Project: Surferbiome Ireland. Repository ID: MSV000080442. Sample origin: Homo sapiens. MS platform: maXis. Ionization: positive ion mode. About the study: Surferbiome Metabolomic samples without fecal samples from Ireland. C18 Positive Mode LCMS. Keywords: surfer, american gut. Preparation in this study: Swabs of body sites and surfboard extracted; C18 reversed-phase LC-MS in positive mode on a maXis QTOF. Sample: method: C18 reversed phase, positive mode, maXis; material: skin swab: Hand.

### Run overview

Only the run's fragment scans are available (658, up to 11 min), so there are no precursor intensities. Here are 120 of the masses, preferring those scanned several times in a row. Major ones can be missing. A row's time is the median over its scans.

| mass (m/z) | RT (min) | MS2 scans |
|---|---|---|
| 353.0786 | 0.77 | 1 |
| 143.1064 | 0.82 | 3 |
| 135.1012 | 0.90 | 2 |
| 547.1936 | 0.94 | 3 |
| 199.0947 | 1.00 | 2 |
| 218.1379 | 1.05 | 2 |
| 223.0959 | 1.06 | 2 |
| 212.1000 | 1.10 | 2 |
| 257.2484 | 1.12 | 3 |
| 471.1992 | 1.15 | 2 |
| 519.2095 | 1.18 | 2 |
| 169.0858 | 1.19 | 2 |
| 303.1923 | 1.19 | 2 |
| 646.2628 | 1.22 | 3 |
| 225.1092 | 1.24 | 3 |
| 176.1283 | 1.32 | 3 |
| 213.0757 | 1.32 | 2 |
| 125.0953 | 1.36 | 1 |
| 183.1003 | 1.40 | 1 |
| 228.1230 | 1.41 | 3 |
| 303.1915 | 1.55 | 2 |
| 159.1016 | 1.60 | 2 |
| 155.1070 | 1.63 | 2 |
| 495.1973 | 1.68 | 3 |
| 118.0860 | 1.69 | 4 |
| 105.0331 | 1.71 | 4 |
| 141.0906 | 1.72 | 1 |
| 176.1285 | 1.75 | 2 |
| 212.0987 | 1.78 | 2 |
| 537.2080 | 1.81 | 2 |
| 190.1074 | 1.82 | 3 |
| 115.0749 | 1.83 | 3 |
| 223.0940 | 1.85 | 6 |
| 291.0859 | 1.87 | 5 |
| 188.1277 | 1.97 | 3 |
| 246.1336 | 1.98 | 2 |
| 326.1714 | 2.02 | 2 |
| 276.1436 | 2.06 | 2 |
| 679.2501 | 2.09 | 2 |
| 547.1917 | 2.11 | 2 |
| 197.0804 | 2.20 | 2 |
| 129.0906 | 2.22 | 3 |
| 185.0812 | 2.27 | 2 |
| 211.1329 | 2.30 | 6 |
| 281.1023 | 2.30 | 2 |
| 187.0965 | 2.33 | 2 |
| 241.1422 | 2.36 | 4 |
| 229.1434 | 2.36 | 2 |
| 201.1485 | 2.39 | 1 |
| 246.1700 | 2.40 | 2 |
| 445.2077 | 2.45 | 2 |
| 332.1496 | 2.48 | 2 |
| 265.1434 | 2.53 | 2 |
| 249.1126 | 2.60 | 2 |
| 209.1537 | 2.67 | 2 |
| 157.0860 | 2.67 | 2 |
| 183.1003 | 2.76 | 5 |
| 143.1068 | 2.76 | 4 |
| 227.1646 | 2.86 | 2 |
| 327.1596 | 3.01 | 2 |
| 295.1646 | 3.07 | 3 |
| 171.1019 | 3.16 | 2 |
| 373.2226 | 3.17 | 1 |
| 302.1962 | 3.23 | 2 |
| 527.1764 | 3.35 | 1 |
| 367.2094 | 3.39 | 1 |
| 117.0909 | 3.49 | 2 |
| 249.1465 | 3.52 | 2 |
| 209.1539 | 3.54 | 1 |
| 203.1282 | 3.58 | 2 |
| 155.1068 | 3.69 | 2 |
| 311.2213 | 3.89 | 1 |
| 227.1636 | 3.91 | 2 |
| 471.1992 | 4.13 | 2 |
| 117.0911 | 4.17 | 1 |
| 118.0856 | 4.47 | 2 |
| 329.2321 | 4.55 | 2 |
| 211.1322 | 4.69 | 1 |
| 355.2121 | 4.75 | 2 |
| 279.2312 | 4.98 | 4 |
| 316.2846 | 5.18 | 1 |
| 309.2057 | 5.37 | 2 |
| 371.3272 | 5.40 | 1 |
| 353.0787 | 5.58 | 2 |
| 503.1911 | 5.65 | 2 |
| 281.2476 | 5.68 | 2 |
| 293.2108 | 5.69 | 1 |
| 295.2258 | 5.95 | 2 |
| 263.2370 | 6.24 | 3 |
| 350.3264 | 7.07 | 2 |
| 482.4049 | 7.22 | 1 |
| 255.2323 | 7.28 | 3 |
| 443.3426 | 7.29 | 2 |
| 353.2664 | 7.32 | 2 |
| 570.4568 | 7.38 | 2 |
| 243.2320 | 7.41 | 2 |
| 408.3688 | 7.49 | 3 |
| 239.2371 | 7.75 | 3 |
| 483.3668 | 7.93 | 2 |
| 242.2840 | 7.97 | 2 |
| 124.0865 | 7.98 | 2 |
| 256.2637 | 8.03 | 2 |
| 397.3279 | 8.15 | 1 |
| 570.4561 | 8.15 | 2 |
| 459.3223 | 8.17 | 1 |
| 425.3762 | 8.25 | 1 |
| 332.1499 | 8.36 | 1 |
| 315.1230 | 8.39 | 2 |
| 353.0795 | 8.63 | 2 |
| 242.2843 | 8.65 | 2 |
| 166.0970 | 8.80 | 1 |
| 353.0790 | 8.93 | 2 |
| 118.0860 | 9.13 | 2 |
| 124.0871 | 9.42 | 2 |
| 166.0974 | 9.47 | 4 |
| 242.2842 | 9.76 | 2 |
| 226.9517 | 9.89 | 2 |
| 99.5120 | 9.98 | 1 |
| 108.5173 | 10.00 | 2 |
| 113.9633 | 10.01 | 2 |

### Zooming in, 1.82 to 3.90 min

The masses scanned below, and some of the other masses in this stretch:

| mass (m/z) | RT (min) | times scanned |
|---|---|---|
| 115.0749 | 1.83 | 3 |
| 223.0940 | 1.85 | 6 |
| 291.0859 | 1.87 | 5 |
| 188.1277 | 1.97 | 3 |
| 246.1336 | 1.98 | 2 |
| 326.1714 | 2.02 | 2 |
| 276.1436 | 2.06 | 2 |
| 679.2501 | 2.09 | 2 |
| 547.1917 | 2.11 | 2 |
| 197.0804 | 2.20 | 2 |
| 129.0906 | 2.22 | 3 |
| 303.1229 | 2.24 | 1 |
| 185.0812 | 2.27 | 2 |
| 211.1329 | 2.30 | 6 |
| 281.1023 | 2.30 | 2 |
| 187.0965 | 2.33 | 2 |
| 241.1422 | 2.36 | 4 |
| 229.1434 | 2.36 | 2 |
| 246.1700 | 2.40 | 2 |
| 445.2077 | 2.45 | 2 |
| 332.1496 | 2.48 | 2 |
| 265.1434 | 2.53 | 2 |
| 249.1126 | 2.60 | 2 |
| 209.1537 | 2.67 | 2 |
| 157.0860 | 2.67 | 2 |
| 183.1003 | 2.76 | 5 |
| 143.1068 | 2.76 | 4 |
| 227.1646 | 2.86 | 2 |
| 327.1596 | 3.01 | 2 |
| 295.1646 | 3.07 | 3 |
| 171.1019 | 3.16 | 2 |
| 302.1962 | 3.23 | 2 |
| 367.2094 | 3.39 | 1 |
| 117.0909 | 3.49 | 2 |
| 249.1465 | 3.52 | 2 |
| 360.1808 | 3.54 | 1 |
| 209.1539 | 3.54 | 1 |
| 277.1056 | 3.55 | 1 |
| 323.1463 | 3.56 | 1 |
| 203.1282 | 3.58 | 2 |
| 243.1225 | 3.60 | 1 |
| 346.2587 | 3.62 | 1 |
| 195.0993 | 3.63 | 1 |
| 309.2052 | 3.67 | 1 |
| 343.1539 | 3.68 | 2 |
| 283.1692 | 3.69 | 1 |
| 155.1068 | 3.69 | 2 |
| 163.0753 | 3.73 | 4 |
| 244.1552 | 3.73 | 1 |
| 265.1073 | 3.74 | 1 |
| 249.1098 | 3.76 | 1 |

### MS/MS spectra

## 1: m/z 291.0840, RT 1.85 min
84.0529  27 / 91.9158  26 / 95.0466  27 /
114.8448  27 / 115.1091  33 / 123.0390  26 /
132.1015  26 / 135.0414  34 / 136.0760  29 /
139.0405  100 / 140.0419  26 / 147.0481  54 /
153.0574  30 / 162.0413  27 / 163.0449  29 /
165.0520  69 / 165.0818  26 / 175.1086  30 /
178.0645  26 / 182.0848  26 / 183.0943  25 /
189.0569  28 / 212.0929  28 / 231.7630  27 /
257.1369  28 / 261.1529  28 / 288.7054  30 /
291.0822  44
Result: Losses from the precursor: C5H7NO3 to 162.0413. Low-mass fragments fit 136.0760 C8H10NO+.

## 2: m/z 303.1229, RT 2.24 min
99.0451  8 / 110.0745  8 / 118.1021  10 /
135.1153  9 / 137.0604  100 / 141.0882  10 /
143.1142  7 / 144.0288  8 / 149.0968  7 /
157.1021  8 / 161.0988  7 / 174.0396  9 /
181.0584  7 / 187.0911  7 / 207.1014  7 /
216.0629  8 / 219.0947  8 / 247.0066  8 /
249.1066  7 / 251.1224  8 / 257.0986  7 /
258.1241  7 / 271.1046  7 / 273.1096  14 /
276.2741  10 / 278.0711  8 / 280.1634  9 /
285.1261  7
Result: Ion formula C17H19O5+; adduct and structure open.
Fragment ions: 207.1014 C12H15O3+ (loss of C5H4O2) | 157.1021 C12H13+ (loss of C5H6O5) | 149.0968 C10H13O+ (loss of C7H6O4) | 137.0604 C8H9O2+ (loss of C9H10O3) | 99.0451 C5H7O2+

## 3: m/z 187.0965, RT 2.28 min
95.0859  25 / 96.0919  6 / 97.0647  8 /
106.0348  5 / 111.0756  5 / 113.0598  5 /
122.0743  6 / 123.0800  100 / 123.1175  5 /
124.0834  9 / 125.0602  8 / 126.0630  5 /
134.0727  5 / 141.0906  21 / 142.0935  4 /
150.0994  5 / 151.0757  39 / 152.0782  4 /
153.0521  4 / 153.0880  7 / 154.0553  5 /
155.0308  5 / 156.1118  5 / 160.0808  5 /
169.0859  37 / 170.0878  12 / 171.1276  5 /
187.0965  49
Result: Ion formula C9H15O4+; adduct and structure open.
Fragment ions: 187.0965 precursor | 169.0859 C9H13O3+ (loss of H2O) | 151.0757 C9H11O2+ (loss of 2 H2O) | 141.0906 C8H13O2+ (loss of CH2O2) | 125.0602 C7H9O2+ (loss of C2H6O2) | 123.0800 C8H11O+ (loss of CH2O2 + H2O) | 113.0598 C6H9O2+ (loss of C3H6O2) | 97.0647 C6H9O+ (loss of C3H6O3) | 95.0859 C7H11+ (loss of C2H4O4)

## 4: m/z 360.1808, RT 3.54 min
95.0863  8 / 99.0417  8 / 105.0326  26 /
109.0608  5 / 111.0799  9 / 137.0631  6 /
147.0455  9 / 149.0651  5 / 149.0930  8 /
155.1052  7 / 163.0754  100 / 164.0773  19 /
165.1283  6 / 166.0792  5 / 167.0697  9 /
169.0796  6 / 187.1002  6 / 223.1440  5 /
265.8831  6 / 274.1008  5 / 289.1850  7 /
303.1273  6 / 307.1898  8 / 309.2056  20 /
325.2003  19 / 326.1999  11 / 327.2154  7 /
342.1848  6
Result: Ion formula probably C20H26NO5+.
Fragment ions: 167.0697 C9H11O3+ (loss of C11H15NO2) | 165.1283 C11H17O+ (loss of C9H9NO4) | 163.0754 C10H11O2+ (loss of C10H15NO3) | 111.0799 C7H11O+ | 105.0326 C7H5O+ | 95.0863 C7H11+

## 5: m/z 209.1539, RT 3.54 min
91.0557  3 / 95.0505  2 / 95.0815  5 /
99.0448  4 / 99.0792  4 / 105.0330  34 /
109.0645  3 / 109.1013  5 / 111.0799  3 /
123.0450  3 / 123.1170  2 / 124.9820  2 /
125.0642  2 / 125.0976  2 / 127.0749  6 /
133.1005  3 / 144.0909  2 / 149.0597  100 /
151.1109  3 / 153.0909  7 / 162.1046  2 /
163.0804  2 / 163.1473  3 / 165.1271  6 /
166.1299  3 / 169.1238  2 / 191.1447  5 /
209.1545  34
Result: Ion C13H21O2+, likely [M+H]+ of C13H20O2; structure open. Some main peaks are unassigned, so the spectrum may be mixed.

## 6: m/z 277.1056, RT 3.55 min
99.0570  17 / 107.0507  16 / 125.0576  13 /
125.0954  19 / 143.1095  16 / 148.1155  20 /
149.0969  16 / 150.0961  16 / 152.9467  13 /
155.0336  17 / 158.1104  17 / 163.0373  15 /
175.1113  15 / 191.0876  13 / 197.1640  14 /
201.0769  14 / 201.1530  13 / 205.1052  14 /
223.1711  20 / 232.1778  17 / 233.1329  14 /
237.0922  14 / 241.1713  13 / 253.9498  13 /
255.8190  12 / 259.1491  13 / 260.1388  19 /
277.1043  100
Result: Ion formula probably C13H18NaO5+. This ion alone may not settle the call.

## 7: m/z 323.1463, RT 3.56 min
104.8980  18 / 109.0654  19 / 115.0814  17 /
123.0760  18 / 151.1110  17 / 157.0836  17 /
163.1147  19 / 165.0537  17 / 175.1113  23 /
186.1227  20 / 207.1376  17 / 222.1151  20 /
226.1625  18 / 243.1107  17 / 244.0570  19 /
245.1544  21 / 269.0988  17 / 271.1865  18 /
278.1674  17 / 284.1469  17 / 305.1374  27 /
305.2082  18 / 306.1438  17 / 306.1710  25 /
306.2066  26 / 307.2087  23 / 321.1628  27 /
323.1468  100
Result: Ion formula probably C15H24NaO6+. This ion alone may not settle the call.

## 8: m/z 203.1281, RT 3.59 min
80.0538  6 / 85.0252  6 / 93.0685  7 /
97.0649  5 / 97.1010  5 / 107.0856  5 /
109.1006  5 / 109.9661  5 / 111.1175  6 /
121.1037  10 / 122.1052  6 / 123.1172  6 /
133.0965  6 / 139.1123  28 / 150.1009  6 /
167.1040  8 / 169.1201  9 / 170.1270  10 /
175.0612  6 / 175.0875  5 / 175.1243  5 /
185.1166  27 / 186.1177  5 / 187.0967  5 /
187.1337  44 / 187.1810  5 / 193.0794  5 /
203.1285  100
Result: Ion C10H19O4+, likely [M+H]+ of C10H18O4; structure open.

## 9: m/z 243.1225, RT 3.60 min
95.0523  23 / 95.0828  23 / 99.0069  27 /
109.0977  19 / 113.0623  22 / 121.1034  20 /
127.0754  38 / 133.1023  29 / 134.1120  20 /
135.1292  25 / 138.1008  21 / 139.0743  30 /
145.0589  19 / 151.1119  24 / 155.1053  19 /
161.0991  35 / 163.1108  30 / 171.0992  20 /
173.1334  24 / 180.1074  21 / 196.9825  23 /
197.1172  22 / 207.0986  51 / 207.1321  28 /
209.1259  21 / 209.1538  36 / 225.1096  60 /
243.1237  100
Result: Ion formula probably C12H19O5+. Some main peaks are unassigned, so the spectrum may be mixed.

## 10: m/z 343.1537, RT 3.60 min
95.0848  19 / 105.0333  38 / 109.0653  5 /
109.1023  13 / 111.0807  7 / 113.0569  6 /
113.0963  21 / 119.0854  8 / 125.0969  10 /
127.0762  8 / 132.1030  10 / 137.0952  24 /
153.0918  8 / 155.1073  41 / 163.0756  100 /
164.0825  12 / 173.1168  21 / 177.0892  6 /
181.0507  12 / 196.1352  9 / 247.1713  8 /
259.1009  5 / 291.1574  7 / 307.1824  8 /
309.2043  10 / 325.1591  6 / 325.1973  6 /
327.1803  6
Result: Likely Di(propylene glycol) dibenzoate, CC(COCC(C)OC(=O)c1ccccc1)OC(=O)c1ccccc1 or a close isomer (C20H22O5, [M+H]+). Class: Benzene and substituted derivatives.
Fragment ions: 181.0507 C9H9O4+ (loss of C11H14O) | 173.1168 C9H17O3+ (loss of C11H6O2) | 164.0825 C10H12O2+• | 163.0756 C10H11O2+ (loss of C10H12O3) | 155.1073 C9H15O2+ (loss of C11H8O3) | 153.0918 C9H13O2+ (loss of C11H10O3) | 137.0952 C9H13O+ | 127.0762 C7H11O2+ | 125.0969 C8H13O+ | 119.0854 C9H11+ | 113.0963 C7H13O+ | 111.0807 C7H11O+ | 109.0653 C7H9O+ | 105.0333 C7H5O+ | 95.0848 C7H11+
Candidates for C20H22O5 [M+H]+, with the chance of each: Di(propylene glycol) dibenzoate, CC(COCC(C)OC(=O)c1ccccc1)OC(=O)c1ccccc1 (0.43) | 3-(3-benzoyloxypropoxy)propyl benzoate, O=C(OCCCOCCCOC(=O)c1ccccc1)c1ccccc1 (0.05) | 2-(2-benzoyloxypropoxy)propyl benzoate, CC(COC(=O)c1ccccc1)OCC(C)OC(=O)c1ccccc1 (0.05) | not listed (0.47)

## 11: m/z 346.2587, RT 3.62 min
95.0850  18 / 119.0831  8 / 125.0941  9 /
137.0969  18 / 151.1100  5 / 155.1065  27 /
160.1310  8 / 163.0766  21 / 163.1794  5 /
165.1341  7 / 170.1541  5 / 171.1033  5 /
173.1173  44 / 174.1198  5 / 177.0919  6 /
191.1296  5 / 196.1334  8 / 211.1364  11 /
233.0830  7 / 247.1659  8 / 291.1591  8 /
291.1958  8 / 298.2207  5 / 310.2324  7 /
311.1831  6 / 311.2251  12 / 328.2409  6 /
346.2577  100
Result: Ion formula probably C18H36NO5+. This scan alone may not settle the call.

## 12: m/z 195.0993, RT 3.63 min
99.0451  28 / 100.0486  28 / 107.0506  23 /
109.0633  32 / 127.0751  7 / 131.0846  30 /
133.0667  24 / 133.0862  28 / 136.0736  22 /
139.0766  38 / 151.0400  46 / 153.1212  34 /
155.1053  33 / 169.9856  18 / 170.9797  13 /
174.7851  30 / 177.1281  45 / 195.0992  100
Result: Ion formula probably C9H16NaO3+. This scan alone may not settle the call.

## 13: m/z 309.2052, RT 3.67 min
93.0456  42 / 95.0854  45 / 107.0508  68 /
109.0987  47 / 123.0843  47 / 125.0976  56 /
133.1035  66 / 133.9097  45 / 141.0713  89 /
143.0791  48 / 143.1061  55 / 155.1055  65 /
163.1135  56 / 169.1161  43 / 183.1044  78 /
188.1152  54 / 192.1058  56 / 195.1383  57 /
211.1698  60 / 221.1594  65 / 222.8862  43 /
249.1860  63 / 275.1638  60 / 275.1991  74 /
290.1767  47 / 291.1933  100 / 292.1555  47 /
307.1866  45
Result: Ion formula probably C18H29O4+. This scan alone may not settle the call. Some main peaks are unassigned, so the spectrum may be mixed.

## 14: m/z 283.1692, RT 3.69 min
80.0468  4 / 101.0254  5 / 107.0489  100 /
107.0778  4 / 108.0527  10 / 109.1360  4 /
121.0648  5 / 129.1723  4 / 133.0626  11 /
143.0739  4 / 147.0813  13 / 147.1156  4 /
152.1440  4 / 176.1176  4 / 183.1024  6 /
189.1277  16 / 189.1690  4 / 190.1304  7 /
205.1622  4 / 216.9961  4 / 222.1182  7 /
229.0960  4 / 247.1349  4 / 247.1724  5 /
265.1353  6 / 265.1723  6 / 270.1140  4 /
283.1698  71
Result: Ion C19H23O2+, likely [M+H]+ of C19H22O2; structure open.
Fragment ions: 283.1698 precursor | 189.1277 C13H17O+ (loss of C6H6O) | 147.0813 C10H11O+ (loss of C9H12O) | 121.0648 C8H9O+ (loss of C11H14O) | 107.0489 C7H7O+ (loss of C12H16O)

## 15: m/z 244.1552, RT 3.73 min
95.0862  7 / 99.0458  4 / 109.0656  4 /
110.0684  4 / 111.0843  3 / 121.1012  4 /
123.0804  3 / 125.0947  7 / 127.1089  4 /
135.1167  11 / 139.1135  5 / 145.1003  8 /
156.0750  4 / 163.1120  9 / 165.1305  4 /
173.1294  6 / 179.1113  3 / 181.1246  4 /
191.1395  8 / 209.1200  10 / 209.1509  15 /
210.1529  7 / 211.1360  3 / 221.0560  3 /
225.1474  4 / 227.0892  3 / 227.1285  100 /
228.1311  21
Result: Ion formula probably C12H22NO4+.
Fragment ions: 227.1285 C12H19O4+ (loss of NH3) | 163.1120 C11H15O+ | 145.1003 C11H13+ | 135.1167 C10H15+ (loss of C2H7NO4) | 121.1012 C9H13+ (loss of C3H9NO4) | 95.0862 C7H11+ (loss of C5H11NO4)

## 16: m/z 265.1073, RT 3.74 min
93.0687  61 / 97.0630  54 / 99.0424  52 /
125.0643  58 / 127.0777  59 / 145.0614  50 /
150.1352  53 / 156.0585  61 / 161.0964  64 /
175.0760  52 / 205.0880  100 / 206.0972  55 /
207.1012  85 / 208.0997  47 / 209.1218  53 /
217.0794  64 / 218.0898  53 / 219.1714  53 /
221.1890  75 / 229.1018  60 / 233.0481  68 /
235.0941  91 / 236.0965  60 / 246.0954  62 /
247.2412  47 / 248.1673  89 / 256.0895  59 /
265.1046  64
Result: Ion formula probably C14H17O5+. This scan alone may not settle the call. Some main peaks are unassigned, so the spectrum may be mixed.

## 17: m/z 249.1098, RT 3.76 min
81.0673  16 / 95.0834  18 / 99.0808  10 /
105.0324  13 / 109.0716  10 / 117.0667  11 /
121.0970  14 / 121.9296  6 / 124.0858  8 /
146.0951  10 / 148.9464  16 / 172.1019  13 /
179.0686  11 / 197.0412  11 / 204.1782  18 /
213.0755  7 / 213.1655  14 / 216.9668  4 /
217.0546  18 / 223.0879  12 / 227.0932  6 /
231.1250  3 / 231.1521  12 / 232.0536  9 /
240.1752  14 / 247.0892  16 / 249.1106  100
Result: Ion formula probably C12H18NaO4+. This scan alone may not settle the call.

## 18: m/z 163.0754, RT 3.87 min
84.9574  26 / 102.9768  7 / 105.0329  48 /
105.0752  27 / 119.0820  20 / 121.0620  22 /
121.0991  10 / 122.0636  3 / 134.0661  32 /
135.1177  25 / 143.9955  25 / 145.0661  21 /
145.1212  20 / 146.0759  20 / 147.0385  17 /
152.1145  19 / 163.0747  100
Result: Ion C10H11O2+, likely [M+H]+ of C10H10O2; structure open.

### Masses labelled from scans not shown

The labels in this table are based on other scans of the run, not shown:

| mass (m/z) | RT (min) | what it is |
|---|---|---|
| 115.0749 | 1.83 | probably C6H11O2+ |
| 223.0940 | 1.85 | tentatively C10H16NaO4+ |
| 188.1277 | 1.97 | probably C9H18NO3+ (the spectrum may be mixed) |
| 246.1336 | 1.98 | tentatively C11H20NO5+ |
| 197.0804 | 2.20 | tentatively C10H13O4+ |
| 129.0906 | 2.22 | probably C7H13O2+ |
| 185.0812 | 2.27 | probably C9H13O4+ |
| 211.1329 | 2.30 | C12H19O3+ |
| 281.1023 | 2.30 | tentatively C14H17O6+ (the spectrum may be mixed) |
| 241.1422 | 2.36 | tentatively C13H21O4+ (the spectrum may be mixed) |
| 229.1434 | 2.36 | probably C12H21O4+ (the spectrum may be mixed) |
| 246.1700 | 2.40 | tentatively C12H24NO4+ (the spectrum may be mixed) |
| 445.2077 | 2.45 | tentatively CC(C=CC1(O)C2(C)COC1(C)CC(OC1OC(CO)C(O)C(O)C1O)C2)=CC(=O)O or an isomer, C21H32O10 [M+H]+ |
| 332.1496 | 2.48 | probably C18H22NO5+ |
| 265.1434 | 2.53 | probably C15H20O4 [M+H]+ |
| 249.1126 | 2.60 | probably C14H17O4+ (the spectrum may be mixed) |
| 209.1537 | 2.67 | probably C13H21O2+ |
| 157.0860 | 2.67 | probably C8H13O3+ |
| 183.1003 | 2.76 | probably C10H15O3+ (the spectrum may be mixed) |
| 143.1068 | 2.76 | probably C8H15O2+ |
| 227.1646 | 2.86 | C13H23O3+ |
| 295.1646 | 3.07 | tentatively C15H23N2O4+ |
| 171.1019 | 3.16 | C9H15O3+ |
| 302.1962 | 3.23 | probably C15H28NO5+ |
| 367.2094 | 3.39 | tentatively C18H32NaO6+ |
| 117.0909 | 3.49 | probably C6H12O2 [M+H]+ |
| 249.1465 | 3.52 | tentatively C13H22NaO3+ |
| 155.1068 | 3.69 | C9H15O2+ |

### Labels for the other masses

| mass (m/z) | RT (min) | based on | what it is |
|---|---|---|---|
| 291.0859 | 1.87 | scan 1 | not assigned |
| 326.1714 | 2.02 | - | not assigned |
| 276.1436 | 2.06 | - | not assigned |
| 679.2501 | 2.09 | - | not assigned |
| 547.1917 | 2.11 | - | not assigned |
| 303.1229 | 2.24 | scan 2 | C17H19O5+ |
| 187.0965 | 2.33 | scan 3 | C9H15O4+ |
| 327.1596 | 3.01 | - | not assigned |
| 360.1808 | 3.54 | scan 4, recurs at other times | tentatively C20H26NO5+ (perhaps background, or a peak's tail) |
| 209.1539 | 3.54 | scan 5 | probably C13H20O2 [M+H]+ (the spectrum may be mixed) |
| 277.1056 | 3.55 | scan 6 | tentatively C13H18NaO5+ |
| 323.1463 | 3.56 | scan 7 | tentatively C15H24NaO6+ |
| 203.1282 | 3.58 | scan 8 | probably C10H18O4 [M+H]+ |
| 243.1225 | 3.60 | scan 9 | tentatively C12H19O5+ (the spectrum may be mixed) |
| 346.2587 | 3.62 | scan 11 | tentatively C18H36NO5+ |
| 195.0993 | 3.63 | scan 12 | tentatively C9H16NaO3+ |
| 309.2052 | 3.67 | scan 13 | tentatively C18H29O4+ (the spectrum may be mixed) |
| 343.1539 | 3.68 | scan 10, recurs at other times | likely Di(propylene glycol) dibenzoate or an isomer, C20H22O5 [M+H]+, usually a lab contaminant (perhaps background, or a peak's tail) |
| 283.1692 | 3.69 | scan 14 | probably C19H22O2 [M+H]+ |
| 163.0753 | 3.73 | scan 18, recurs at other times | probably C10H10O2 [M+H]+ (perhaps background, or a peak's tail) |
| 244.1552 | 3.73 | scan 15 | tentatively C12H22NO4+ |
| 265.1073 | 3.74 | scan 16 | tentatively C14H17O5+ (the spectrum may be mixed) |
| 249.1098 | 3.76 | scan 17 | tentatively C12H18NaO4+ |